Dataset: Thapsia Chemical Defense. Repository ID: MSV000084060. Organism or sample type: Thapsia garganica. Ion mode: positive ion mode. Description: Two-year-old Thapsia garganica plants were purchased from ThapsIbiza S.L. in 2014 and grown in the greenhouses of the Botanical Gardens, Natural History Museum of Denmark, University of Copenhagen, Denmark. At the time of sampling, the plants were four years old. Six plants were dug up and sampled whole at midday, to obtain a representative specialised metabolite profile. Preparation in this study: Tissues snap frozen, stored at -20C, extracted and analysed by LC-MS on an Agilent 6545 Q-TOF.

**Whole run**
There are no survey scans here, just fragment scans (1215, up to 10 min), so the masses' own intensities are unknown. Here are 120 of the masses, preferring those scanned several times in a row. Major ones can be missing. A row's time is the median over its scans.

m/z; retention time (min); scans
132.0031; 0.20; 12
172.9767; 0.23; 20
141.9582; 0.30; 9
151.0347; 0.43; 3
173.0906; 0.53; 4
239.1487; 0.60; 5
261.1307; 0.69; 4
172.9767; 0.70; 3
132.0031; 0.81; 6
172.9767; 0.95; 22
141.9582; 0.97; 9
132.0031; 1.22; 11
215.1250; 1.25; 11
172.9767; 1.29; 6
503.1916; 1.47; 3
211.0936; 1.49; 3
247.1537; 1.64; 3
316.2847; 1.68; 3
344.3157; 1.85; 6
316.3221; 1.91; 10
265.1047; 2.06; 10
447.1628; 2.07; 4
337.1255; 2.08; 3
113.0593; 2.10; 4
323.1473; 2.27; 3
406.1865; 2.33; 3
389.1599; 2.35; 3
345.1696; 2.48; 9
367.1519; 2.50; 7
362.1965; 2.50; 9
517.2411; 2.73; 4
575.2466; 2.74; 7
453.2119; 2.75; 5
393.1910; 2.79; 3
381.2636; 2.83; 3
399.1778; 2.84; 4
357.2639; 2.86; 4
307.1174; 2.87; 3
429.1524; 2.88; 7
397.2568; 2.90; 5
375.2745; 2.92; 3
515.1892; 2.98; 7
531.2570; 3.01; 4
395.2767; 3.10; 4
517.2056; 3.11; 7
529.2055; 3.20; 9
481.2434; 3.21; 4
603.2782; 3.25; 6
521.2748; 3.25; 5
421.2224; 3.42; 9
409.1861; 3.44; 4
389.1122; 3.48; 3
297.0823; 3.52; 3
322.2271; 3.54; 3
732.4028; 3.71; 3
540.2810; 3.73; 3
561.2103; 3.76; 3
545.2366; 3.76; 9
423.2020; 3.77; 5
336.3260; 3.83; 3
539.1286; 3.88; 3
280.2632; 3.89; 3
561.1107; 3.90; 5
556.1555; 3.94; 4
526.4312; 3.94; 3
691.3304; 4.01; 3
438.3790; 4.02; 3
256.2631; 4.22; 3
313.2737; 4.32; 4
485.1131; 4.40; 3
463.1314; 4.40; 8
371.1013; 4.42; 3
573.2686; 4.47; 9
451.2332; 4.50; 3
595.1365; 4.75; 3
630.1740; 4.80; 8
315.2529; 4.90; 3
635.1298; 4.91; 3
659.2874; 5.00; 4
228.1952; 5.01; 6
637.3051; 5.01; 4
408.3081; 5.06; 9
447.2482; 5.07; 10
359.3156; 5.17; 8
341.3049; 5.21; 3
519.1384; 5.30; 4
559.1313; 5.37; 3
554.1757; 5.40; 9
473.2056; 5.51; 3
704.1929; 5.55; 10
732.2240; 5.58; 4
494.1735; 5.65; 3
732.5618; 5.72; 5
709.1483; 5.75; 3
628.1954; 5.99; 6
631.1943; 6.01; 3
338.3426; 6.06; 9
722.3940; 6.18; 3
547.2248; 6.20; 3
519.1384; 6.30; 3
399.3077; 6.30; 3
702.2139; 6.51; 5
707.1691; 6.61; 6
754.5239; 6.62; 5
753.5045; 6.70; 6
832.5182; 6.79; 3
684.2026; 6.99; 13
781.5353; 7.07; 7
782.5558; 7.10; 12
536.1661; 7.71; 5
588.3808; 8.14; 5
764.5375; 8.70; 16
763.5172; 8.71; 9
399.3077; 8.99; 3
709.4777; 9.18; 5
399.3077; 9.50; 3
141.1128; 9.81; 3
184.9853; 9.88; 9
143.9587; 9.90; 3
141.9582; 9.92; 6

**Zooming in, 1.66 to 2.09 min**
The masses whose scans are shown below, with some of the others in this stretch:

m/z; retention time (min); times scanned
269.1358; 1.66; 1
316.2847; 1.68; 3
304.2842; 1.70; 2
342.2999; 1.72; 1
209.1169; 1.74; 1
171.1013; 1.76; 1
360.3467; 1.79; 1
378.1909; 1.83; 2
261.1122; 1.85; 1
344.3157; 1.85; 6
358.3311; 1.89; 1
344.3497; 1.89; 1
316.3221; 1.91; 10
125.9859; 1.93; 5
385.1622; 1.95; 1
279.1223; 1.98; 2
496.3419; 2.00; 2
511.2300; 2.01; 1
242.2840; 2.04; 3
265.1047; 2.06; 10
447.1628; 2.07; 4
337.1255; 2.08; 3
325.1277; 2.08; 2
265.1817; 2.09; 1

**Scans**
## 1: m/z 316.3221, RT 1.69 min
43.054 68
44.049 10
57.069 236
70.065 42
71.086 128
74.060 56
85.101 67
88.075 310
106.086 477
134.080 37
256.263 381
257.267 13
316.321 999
C19H42NO2+; most likely C19H41NO2 as [M+H]+. No structure assigned. Confidence 0.86. Class: Organonitrogen compounds.
Peaks: 316.321: C19H42NO2+ precursor; 256.263: C16H34NO+ (loss of C3H8O); 106.086: C4H12NO2+; 88.075: C4H10NO+; 85.101: C6H13+; 74.060: C3H8NO+; 71.086: C5H11+; 70.065: C4H8N+; 57.069: C4H9+; 43.054: C3H7+

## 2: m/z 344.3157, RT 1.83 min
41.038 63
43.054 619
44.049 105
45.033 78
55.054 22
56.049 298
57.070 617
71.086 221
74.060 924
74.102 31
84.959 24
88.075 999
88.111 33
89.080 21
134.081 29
C20H42NO3+; most likely C20H41NO3 as [M+H]+. No structure assigned. Confidence 0.83.
Peaks: 88.075: C4H10NO+; 74.060: C3H8NO+; 71.086: C5H11+; 57.070: C4H9+; 56.049: C3H6N+; 45.033: C2H5O+; 44.049: C2H6N+; 43.054: C3H7+; 41.038: C3H5+

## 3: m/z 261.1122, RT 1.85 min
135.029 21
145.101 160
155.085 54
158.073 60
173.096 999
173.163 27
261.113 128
Composition C15H17O4+; not identified further. Confidence 0.98.
Peaks: 261.113: C15H17O4+ precursor; 173.096: C12H13O+ (loss of C3H4O3); 155.085: C12H11+; 145.101: C11H13+

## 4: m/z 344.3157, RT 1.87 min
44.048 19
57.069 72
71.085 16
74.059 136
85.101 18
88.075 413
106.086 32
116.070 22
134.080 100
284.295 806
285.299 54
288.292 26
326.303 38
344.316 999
C20H42NO3+; most likely C20H41NO3 as [M+H]+. No structure assigned. Confidence 0.92.
Peaks: 344.316: C20H42NO3+ precursor; 326.303: C20H40NO2+ (loss of H2O); 284.295: C18H38NO+ (loss of C2H4O2); 134.080: C5H12NO3+; 106.086: C4H12NO2+; 88.075: C4H10NO+; 74.059: C3H8NO+; 57.069: C4H9+

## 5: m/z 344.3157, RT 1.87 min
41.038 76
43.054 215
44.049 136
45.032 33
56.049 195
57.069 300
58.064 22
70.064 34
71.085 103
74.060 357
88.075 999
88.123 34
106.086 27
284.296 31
C20H42NO3+; most likely C20H41NO3 as [M+H]+. No structure assigned. Confidence 0.83.
Peaks: 88.075: C4H10NO+; 74.060: C3H8NO+; 71.085: C5H11+; 57.069: C4H9+; 56.049: C3H6N+; 44.049: C2H6N+; 43.054: C3H7+; 41.038: C3H5+

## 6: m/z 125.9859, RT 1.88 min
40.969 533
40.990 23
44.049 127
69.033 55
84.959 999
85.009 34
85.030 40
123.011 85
Likely inorganic or metal-containing ion. A better scan would help confirm this. Confidence 0.76.

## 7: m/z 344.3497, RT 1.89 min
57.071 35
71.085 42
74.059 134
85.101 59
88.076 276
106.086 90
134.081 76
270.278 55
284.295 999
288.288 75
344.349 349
Tentative composition C21H46NO2+. Confidence 0.67.
Peaks: 344.349: C21H46NO2+ precursor; 288.288: C17H38NO2+ (loss of C4H8); 284.295: C18H38NO+ (loss of C3H8O); 270.278: C17H36NO+ (loss of C4H10O); 106.086: C4H12NO2+; 88.076: C4H10NO+; 85.101: C6H13+; 74.059: C3H8NO+; 71.085: C5H11+

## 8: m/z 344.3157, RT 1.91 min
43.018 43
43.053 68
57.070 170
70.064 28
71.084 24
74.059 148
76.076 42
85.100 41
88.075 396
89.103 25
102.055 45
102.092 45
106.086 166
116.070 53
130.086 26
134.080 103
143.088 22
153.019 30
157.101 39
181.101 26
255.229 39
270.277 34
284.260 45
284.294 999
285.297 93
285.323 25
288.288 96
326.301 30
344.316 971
C20H42NO3+; most likely C20H41NO3 as [M+H]+. No structure assigned. Confidence 0.89.
Peaks: 344.316: C20H42NO3+ precursor; 288.288: C17H38NO2+ (loss of C3H4O); 284.294: C18H38NO+ (loss of C2H4O2); 284.260: C17H34NO2+ (loss of C3H8O); 116.070: C5H10NO2+; 106.086: C4H12NO2+; 102.092: C5H12NO+; 102.055: C4H8NO2+; 88.075: C4H10NO+; 76.076: C3H10NO+; 74.059: C3H8NO+; 57.070: C4H9+; 43.053: C3H7+; 43.018: C2H3O+

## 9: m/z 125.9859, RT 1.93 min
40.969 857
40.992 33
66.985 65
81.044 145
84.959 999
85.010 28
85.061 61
Likely inorganic or metal-containing ion. Confidence 0.80.

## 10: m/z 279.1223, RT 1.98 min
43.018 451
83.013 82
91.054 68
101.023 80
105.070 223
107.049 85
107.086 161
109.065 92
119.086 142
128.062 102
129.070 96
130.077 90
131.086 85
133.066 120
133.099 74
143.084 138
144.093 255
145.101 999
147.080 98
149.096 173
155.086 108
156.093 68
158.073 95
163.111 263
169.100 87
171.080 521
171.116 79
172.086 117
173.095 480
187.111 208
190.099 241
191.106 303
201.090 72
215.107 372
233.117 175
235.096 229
C15H19O5+; most likely C15H18O5 as [M+H]+. No structure assigned. Confidence 0.90.
Peaks: 235.096: C13H15O4+ (loss of C2H4O); 233.117: C14H17O3+ (loss of CH2O2); 215.107: C14H15O2+ (loss of CH2O2 + H2O); 201.090: C13H13O2+ (loss of C2H6O3); 191.106: C12H15O2+ (loss of C3H4O3); 190.099: C12H14O2+•; 187.111: C13H15O+ (loss of C2H4O4); 173.095: C12H13O+; 171.116: C13H15+; 171.080: C12H11O+; 169.100: C13H13+; 163.111: C11H15O+; 155.086: C12H11+; 149.096: C10H13O+; 147.080: C10H11O+; 145.101: C11H13+; 144.093: C11H12+•; 143.084: C11H11+; 133.066: C9H9O+; 131.086: C10H11+; 129.070: C10H9+; 128.062: C10H8+•; 119.086: C9H11+; 109.065: C7H9O+; 107.086: C8H11+; 107.049: C7H7O+; 105.070: C8H9+; 101.023: C4H5O3+; 91.054: C7H7+; 83.013: C4H3O2+; 43.018: C2H3O+

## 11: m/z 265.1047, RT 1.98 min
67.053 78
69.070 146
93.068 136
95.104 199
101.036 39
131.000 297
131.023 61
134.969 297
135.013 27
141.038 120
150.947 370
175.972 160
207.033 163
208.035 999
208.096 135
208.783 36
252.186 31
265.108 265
Tentative composition C12H18NaO5+. A better scan would help confirm this. Confidence 0.80.
Peaks: 208.035: C8H9NaO5+•; 134.969: C4NaO4+; 69.070: C5H9+

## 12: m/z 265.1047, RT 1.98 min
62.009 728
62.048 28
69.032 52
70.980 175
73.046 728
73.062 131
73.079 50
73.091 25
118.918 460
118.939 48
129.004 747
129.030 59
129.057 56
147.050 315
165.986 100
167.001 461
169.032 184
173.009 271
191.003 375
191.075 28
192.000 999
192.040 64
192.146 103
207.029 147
Tentative composition C12H18NaO5+. A better scan would help confirm this. Some main peaks are unassigned, so the spectrum may be mixed.

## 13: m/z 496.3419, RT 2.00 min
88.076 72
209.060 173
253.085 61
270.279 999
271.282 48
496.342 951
Tentative composition C31H46NO4+. A better scan would help confirm this. Confidence 0.82.
Peaks: 496.342: C31H46NO4+ precursor; 270.279: C17H36NO+; 253.085: C16H13O3+; 209.060: C14H9O2+; 88.076: C4H10NO+

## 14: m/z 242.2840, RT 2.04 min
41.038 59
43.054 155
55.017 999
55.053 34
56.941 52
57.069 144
Composition C16H36N+; not identified further. A better scan would help confirm this. Some main peaks are unassigned, so the spectrum may be mixed.

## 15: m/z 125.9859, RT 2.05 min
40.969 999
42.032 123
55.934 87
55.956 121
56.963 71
Likely inorganic or metal-containing ion. Confidence 0.80.

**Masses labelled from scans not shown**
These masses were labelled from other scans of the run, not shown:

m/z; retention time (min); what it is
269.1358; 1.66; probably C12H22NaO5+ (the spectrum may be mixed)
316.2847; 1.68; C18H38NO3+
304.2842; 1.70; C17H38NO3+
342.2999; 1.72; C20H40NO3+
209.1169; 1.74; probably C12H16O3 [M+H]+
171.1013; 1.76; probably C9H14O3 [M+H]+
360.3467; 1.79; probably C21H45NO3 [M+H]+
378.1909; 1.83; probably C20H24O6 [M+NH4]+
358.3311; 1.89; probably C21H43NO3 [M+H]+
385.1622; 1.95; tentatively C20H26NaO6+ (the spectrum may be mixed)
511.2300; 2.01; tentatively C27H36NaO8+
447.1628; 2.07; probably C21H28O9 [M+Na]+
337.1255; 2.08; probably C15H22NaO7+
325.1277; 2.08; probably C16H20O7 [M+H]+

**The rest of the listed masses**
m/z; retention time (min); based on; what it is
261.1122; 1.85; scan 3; C15H17O4+
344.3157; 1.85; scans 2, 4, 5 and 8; probably C20H41NO3 [M+H]+
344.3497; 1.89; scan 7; tentatively C21H46NO2+
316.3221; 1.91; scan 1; probably C19H41NO2 [M+H]+
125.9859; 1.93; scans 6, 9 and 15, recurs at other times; probably an inorganic or metal-containing ion (perhaps background, or a peak's tail)
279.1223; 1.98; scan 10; probably C15H18O5 [M+H]+
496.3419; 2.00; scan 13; tentatively C31H46NO4+
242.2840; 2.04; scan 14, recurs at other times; probably C16H36N+ (the spectrum may be mixed) (perhaps background, or a peak's tail)
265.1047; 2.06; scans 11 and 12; tentatively C12H18NaO5+
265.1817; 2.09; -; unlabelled